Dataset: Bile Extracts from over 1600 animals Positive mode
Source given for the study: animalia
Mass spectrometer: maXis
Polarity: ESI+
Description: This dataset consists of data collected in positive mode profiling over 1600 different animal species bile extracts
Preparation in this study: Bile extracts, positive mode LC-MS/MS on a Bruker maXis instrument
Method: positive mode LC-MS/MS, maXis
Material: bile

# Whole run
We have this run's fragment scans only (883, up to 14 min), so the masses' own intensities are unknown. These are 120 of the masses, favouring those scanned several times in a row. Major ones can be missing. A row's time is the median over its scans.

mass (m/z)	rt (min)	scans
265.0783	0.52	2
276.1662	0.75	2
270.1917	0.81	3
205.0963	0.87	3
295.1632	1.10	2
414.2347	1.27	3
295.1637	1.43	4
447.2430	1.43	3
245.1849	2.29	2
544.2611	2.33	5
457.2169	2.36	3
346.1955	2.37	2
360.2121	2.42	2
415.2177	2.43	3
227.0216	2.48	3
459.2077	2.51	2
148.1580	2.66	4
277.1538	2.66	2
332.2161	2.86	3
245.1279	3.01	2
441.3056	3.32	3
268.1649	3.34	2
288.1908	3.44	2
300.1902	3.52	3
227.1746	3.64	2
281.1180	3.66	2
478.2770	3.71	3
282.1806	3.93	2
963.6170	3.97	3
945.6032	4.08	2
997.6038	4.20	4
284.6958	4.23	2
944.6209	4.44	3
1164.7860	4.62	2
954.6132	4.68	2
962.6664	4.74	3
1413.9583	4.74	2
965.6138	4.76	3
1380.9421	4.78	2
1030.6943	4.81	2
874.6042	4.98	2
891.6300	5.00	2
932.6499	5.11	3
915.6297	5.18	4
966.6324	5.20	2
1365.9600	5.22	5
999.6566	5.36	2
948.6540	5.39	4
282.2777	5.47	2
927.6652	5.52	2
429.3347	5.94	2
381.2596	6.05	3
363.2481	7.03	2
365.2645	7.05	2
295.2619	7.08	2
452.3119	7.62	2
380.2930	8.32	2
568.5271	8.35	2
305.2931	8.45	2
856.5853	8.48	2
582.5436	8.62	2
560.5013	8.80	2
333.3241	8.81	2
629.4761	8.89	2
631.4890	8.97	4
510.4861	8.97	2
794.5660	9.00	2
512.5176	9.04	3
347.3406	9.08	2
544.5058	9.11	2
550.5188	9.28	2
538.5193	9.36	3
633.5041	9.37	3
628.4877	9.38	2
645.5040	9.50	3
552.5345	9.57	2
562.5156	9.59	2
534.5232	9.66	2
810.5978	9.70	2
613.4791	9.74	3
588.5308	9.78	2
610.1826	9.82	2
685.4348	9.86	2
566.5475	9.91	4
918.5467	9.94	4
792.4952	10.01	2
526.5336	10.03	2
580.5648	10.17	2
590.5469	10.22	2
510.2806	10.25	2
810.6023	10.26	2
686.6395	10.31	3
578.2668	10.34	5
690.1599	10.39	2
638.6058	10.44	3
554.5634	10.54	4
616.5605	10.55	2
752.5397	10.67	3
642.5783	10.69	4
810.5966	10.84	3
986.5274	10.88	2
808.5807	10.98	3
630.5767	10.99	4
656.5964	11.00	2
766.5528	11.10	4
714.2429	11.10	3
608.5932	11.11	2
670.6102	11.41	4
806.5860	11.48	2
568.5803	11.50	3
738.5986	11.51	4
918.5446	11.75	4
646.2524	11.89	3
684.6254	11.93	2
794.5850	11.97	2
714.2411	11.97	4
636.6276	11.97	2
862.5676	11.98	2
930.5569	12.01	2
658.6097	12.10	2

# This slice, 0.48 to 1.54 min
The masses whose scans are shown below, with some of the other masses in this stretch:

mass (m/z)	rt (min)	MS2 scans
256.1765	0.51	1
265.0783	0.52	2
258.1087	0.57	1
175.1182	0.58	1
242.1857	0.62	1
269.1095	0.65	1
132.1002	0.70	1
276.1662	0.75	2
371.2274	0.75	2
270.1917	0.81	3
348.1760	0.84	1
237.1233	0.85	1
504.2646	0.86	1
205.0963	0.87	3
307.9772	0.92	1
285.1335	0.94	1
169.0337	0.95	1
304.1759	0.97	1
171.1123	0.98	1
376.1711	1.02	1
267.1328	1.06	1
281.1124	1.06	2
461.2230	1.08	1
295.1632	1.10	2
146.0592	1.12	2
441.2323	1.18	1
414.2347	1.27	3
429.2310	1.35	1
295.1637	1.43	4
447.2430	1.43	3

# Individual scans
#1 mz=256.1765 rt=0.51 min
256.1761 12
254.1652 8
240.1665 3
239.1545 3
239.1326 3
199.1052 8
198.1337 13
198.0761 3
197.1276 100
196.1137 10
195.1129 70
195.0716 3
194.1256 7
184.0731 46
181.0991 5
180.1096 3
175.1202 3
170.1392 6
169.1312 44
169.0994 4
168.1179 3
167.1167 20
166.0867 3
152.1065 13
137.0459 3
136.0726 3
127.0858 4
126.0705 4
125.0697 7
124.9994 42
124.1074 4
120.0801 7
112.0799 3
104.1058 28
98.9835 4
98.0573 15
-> Small ions: 120.0801 C8H10N+, 104.1058 C5H14NO+.

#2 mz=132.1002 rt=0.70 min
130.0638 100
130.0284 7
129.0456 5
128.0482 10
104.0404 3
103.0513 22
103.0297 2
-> Tentative composition C6H14NO2+. A better scan would help confirm this. Some main peaks are unassigned, so the spectrum may be mixed.

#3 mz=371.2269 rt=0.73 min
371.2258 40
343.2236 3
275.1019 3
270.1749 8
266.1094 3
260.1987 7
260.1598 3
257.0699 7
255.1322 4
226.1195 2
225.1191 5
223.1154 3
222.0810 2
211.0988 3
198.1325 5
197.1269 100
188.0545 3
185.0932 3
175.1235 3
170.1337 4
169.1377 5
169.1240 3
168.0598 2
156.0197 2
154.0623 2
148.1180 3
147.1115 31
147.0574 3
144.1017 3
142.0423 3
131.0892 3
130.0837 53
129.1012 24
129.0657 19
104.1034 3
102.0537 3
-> C17H31N4O5+; most likely C17H30N4O5 as [M+H]+. No structure assigned. (p = 0.92).
Peak assignments: 129.0657 = C5H9N2O2+; 129.1012 = C6H13N2O+; 147.1115 = C6H15N2O2+; 197.1269 = C10H17N2O2+; 225.1191 = C6H17N4O5+; 255.1322 = C12H19N2O4+; 371.2258 = precursor
Structure candidates for C17H30N4O5 [M+H]+, most likely first: Pyroglutamylisoleucyllysine, CCC(C)C(NC(=O)C1CCC(=O)N1)C(=O)NC(CCCCN)C(=O)O (0.24); PyroGlu-Leu-Lys, CC(C)CC(NC(=O)C1CCC(=O)N1)C(=O)NC(CCCCN)C(=O)O (0.18); something else (0.58)

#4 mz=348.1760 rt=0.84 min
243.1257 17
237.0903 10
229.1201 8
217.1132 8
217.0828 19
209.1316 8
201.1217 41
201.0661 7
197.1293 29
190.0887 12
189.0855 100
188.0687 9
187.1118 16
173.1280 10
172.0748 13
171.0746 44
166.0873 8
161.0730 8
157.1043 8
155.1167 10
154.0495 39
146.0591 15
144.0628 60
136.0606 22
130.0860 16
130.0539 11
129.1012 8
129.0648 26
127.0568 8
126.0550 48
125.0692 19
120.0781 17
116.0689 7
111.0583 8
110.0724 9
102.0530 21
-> C14H26N3O7+; most likely C14H25N3O7 as [M+H]+. No structure assigned. A better scan would help confirm this. (p = 0.87).
Peak assignments: 102.0530 = C4H8NO2+; 116.0689 = C5H10NO2+; 125.0692 = C6H9N2O+; 126.0550 = C6H8NO2+; 129.0648 = C5H9N2O2+; 129.1012 = C6H13N2O+; 130.0860 = C6H12NO2+; 136.0606 = C4H10NO4+; 146.0591 = C9H8NO+; 154.0495 = C7H8NO3+; 155.1167 = C8H15N2O+; 171.0746 = C7H11N2O3+; 172.0748 = C11H10NO+; 173.1280 = C8H17N2O2+; 187.1118 = C13H15O+; 188.0687 = C11H10NO2+; 189.0855 = C7H13N2O4+; 201.0661 = C11H9N2O2+; 201.1217 = C9H17N2O3+
Structure candidates for C14H25N3O7 [M+H]+, most likely first: Ser-Glu-Leu, CC(C)CC(NC(=O)C(CCC(=O)O)NC(=O)C(N)CO)C(=O)O (0.10); Ser-Glu-Ile, CCC(C)C(NC(=O)C(CCC(=O)O)NC(=O)C(N)CO)C(=O)O (0.08); something else (0.82)

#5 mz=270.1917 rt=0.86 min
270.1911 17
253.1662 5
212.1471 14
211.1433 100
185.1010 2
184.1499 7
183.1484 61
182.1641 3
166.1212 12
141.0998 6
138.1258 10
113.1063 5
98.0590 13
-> C12H24N5O2+; most likely C12H23N5O2 as [M+H]+. No structure assigned. (p = 0.96). Class: Carboxylic acids and derivatives.
Peak assignments: 98.0590 = C5H8NO+; 113.1063 = C6H13N2+; 138.1258 = C9H16N+; 166.1212 = C10H16NO+; 183.1484 = C10H19N2O+ loss of C2H5N3O; 211.1433 = C11H19N2O2+ loss of CH5N3; 253.1662 = C12H21N4O2+ loss of NH3; 270.1911 = precursor
Structure candidates for C12H23N5O2 [M+H]+, most likely first: cyclo(L-Leu-Arg), CC(C)CC1NC(=O)C(CCCNC(=N)N)NC1=O (0.44); CCC(C)C1NC(=O)C(CCCNC(=N)N)NC1=O (in silico) (0.07); something else (0.49)

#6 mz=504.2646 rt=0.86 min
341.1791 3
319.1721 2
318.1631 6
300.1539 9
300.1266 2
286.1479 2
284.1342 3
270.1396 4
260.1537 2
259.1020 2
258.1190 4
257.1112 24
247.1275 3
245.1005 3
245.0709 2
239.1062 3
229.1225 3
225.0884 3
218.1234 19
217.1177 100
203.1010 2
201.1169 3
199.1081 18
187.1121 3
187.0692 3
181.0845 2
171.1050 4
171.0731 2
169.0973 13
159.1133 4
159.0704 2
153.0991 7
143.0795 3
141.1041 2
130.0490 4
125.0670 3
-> Tentative composition C21H38N5O9+. A better scan would help confirm this. (p = 0.62).
Peak assignments: 130.0490 = C5H8NO3+; 169.0973 = C8H13N2O2+; 199.1081 = C9H15N2O3+; 217.1177 = C9H17N2O4+; 257.1112 = C11H17N2O5+; 270.1396 = C7H20N5O6+; 300.1539 = C13H22N3O5+; 318.1631 = C13H24N3O6+

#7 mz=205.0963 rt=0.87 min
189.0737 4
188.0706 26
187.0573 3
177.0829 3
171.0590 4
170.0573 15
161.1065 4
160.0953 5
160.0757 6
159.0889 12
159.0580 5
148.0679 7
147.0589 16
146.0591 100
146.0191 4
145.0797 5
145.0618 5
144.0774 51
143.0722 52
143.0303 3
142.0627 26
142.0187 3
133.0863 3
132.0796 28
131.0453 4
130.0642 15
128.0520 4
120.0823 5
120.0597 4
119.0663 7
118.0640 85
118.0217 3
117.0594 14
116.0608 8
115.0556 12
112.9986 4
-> Tentative: Tryptophan (C11H12N2O2, [M+H]+), NC(Cc1c[nH]c2ccccc12)C(=O)O, or a close isomer. Compound class: Indoles and derivatives.
Peak assignments: 118.0640 = C8H8N+ loss of C3H5NO2; 130.0642 = C9H8N+ loss of C2H5NO2; 132.0796 = C9H10N+ loss of C2H3NO2; 142.0627 = C10H8N+ loss of CH5NO2; 146.0591 = C9H8NO+ loss of C2H5NO; 188.0706 = C11H10NO2+ loss of NH3

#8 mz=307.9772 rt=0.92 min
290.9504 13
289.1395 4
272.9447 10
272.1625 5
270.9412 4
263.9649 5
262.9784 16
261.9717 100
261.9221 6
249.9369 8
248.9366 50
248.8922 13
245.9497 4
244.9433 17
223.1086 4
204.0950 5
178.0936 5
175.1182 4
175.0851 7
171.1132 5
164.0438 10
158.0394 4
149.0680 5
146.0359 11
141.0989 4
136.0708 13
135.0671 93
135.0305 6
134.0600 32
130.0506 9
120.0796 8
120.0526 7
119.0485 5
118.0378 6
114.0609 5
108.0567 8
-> Reads as metal adduct ion. (p = 0.51)

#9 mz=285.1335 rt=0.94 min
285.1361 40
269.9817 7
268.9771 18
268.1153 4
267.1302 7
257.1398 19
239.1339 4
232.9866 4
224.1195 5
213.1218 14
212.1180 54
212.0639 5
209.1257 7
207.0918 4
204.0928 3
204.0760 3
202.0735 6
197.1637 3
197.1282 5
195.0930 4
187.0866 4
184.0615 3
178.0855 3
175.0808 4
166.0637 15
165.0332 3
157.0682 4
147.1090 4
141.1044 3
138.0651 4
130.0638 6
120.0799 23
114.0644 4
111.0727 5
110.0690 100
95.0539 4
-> Composition C15H17N4O2+; not identified further. (p = 1.00). Class: Carboxylic acids and derivatives.
Peak assignments: 110.0690 = C5H8N3+; 120.0799 = C8H10N+; 130.0638 = C9H8N+; 138.0651 = C6H8N3O+; 166.0637 = C12H8N+; 187.0866 = C11H11N2O+ loss of C4H6N2O; 212.1180 = C13H14N3+ loss of C2H3NO2; 257.1398 = C14H17N4O+ loss of CO; 285.1361 = precursor
Structure candidates, most likely first: CYCLO(-HIS-PHE), O=C1NC(Cc2cnc[nH]2)C(=O)NC1Cc1ccccc1 as [M+H]+ (0.49); Phe-his, NC(Cc1ccccc1)C(=O)NC(Cc1cnc[nH]1)C(=O)O as [M+H-H2O]+ (0.14); something else (0.37)

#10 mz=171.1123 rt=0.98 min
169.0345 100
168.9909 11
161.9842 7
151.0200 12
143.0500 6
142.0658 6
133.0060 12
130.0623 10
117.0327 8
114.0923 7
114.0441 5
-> Tentative composition C8H15N2O2+. Some main peaks are unassigned, so the spectrum may be mixed.

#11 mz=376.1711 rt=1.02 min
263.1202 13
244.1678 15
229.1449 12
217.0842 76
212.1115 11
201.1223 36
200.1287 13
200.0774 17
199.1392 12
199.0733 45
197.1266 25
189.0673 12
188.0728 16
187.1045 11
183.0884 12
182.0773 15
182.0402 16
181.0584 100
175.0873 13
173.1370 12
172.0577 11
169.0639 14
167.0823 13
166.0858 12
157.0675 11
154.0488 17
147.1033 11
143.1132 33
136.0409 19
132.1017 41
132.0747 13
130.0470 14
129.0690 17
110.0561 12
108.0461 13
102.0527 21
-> Unassigned.

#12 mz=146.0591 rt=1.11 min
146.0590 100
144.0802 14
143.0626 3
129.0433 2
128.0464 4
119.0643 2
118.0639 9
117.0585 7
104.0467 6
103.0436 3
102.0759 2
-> Composition C9H8NO+; not identified further.

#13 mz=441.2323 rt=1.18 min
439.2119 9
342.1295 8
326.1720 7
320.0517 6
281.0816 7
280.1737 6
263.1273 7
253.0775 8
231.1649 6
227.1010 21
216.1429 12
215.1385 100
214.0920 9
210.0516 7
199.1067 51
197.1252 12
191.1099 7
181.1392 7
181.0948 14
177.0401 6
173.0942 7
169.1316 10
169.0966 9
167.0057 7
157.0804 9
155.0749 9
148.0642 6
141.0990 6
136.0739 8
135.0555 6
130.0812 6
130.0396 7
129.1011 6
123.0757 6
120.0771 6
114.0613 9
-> C20H33N4O7+; most likely C20H32N4O7 as [M+H]+. No structure assigned. A better scan would help confirm this. (p = 0.89).
Peak assignments: 123.0757 = C3H11N2O3+; 129.1011 = C6H13N2O+; 130.0396 = C7H4N3+; 135.0555 = C7H7N2O+; 136.0739 = C8H10NO+; 169.0966 = C8H13N2O2+; 169.1316 = C9H17N2O+; 173.0942 = C12H13O+; 177.0401 = C7H5N4O2+; 181.0948 = C9H13N2O2+; 199.1067 = C9H15N2O3+; 214.0920 = C6H16NO7+; 215.1385 = C10H19N2O3+; 227.1010 = C10H15N2O4+; 253.0775 = C6H13N4O7+; 263.1273 = C15H19O4+; 280.1737 = C12H26NO6+; 342.1295 = C14H20N3O7+ loss of C6H13N
Structure candidates for C20H32N4O7 [M+H]+, most likely first: CC(C)C(NC(=O)C1CCCN1)C(=O)NC(CCC(=O)O)C(=O)N1CCCC1C(=O)O (in silico) (0.11); something else (0.89)

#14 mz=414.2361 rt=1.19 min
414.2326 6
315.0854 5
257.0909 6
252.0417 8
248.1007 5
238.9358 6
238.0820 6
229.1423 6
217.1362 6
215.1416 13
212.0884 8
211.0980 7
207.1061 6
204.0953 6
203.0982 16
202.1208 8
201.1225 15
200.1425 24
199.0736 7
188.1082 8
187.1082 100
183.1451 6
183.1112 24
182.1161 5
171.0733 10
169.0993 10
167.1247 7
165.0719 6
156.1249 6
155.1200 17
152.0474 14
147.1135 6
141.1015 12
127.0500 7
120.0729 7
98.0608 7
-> Small ions: 98.0608 C5H8NO+.

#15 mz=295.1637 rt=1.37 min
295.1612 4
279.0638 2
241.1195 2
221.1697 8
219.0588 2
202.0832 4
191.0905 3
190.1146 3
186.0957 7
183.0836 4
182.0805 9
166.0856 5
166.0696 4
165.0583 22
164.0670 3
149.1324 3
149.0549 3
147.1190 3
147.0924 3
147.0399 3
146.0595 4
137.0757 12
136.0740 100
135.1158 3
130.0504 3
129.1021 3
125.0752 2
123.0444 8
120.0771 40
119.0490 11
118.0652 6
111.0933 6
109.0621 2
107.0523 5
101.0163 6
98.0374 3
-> C15H23N2O4+; most likely C15H22N2O4 as [M+H]+. No structure assigned. (p = 0.98). Class: Carboxylic acids and derivatives.
Peak assignments: 118.0652 = C8H8N+; 119.0490 = C8H7O+; 123.0444 = C7H7O2+; 136.0740 = C8H10NO+; 166.0856 = C9H12NO2+; 182.0805 = C9H12NO3+; 202.0832 = C12H12NO2+; 295.1612 = precursor

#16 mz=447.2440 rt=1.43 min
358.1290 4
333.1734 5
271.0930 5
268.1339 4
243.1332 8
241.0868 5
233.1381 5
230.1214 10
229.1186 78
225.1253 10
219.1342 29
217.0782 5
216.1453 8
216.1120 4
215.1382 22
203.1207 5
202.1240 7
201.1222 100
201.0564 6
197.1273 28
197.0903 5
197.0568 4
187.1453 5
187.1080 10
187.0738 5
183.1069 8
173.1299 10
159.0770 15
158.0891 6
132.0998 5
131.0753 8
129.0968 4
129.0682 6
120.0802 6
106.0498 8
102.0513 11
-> C19H35N4O8+; most likely C19H34N4O8 as [M+H]+. No structure assigned. (p = 0.93). Class: Polypeptides.
Peak assignments: 106.0498 = C3H8NO3+; 120.0802 = C8H10N+; 129.0682 = C10H9+; 173.1299 = C13H17+; 183.1069 = C4H15N4O4+; 187.0738 = C12H11O2+; 187.1080 = C8H15N2O3+; 187.1453 = C14H19+; 197.0903 = C9H13N2O3+; 197.1273 = C10H17N2O2+; 201.1222 = C9H17N2O3+; 215.1382 = C10H19N2O3+; 216.1120 = C12H14N3O+; 219.1342 = C9H19N2O4+; 225.1253 = C16H17O+; 229.1186 = C10H17N2O4+; 243.1332 = C11H19N2O4+; 268.1339 = C17H18NO2+; 333.1734 = C13H25N4O6+
Structure candidates for C19H34N4O8 [M+H]+, most likely first: CC(C)CC(NC(=O)C(CCC(=O)O)NC(=O)C(N)C(C)C)C(=O)NC(CO)C(=O)O (in silico) (0.12); CCC(C)C(NC(=O)C(CCC(=O)O)NC(=O)C(N)C(C)C)C(=O)NC(CO)C(=O)O (in silico) (0.05); something else (0.83)

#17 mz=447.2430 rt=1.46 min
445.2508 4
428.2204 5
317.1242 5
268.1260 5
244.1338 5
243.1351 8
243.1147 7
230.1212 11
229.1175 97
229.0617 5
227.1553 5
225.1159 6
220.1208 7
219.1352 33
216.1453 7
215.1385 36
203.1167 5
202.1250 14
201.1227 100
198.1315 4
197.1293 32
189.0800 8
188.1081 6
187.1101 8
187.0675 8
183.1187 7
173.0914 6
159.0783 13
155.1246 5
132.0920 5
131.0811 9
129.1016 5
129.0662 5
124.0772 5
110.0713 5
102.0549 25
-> C19H35N4O8+; most likely C19H34N4O8 as [M+H]+. No structure assigned. (p = 0.93). Class: Polypeptides.
Peak assignments: 102.0549 = C4H8NO2+; 110.0713 = C5H8N3+; 129.0662 = C5H9N2O2+; 129.1016 = C6H13N2O+; 131.0811 = C5H11N2O2+; 173.0914 = C7H13N2O3+; 187.1101 = C13H15O+; 201.1227 = C9H17N2O3+; 203.1167 = C12H15N2O+; 215.1385 = C10H19N2O3+; 225.1159 = C6H17N4O5+; 229.1175 = C10H17N2O4+; 244.1338 = C15H18NO2+; 268.1260 = C12H18N3O4+
Structure candidates for C19H34N4O8 [M+H]+, most likely first: CC(C)CC(NC(=O)C(CCC(=O)O)NC(=O)C(N)C(C)C)C(=O)NC(CO)C(=O)O (in silico) (0.12); CCC(C)C(NC(=O)C(CCC(=O)O)NC(=O)C(N)C(C)C)C(=O)NC(CO)C(=O)O (in silico) (0.05); something else (0.83)

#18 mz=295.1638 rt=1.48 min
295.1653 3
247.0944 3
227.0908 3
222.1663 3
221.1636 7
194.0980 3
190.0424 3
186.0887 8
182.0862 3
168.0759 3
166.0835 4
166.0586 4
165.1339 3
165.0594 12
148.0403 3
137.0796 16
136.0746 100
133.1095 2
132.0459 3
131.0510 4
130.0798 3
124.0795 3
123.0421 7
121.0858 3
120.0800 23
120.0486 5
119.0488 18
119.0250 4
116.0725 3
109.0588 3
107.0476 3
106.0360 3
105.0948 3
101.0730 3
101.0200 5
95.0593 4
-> C15H23N2O4+; most likely C15H22N2O4 as [M+H]+. No structure assigned. (p = 0.98). Class: Carboxylic acids and derivatives.
Peak assignments: 95.0593 = C5H7N2+; 119.0488 = C8H7O+; 120.0800 = C8H10N+; 123.0421 = C7H7O2+; 136.0746 = C8H10NO+; 186.0887 = C12H12NO+; 221.1636 = C13H21N2O+ loss of C2H2O3; 295.1653 = precursor

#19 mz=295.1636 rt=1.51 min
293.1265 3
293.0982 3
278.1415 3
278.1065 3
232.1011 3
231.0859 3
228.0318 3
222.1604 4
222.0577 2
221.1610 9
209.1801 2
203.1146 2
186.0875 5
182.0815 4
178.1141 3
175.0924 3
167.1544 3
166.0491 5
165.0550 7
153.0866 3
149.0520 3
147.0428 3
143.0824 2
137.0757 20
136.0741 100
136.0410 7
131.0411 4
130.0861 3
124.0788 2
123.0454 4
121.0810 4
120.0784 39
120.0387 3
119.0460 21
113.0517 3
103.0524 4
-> C15H23N2O4+; most likely C15H22N2O4 as [M+H]+. No structure assigned. (p = 0.98). Class: Carboxylic acids and derivatives.
Peak assignments: 136.0741 = C8H10NO+; 165.0550 = C9H9O3+; 166.0491 = C8H8NO3+

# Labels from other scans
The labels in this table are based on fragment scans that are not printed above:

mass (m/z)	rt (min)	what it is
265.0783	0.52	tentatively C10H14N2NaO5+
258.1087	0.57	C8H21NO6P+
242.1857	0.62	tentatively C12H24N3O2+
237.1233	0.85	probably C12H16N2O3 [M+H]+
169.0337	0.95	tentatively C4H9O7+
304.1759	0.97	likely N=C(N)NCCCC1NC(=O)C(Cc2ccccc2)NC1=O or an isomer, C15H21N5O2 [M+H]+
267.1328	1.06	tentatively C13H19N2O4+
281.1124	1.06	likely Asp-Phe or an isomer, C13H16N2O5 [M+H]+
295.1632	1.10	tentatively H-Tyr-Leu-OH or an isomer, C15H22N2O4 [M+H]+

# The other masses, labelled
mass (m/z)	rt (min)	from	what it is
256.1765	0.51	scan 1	unknown
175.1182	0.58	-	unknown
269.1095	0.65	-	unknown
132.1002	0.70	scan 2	tentatively C6H14NO2+ (the spectrum may be mixed)
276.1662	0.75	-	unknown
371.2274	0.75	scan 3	probably C17H30N4O5 [M+H]+
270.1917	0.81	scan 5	probably C12H23N5O2 [M+H]+
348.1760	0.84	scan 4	probably C14H25N3O7 [M+H]+
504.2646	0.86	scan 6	tentatively C21H38N5O9+
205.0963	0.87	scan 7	tentatively Tryptophan or an isomer, C11H12N2O2 [M+H]+
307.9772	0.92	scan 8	probably a metal adduct ion
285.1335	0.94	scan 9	C15H17N4O2+
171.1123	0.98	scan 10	tentatively C8H15N2O2+ (the spectrum may be mixed)
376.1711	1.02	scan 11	unknown
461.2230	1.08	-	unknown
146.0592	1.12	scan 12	probably C9H8NO+
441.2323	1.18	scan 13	probably C20H32N4O7 [M+H]+
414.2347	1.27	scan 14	unknown
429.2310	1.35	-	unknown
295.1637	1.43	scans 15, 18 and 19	probably C15H22N2O4 [M+H]+
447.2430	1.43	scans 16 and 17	probably C19H34N4O8 [M+H]+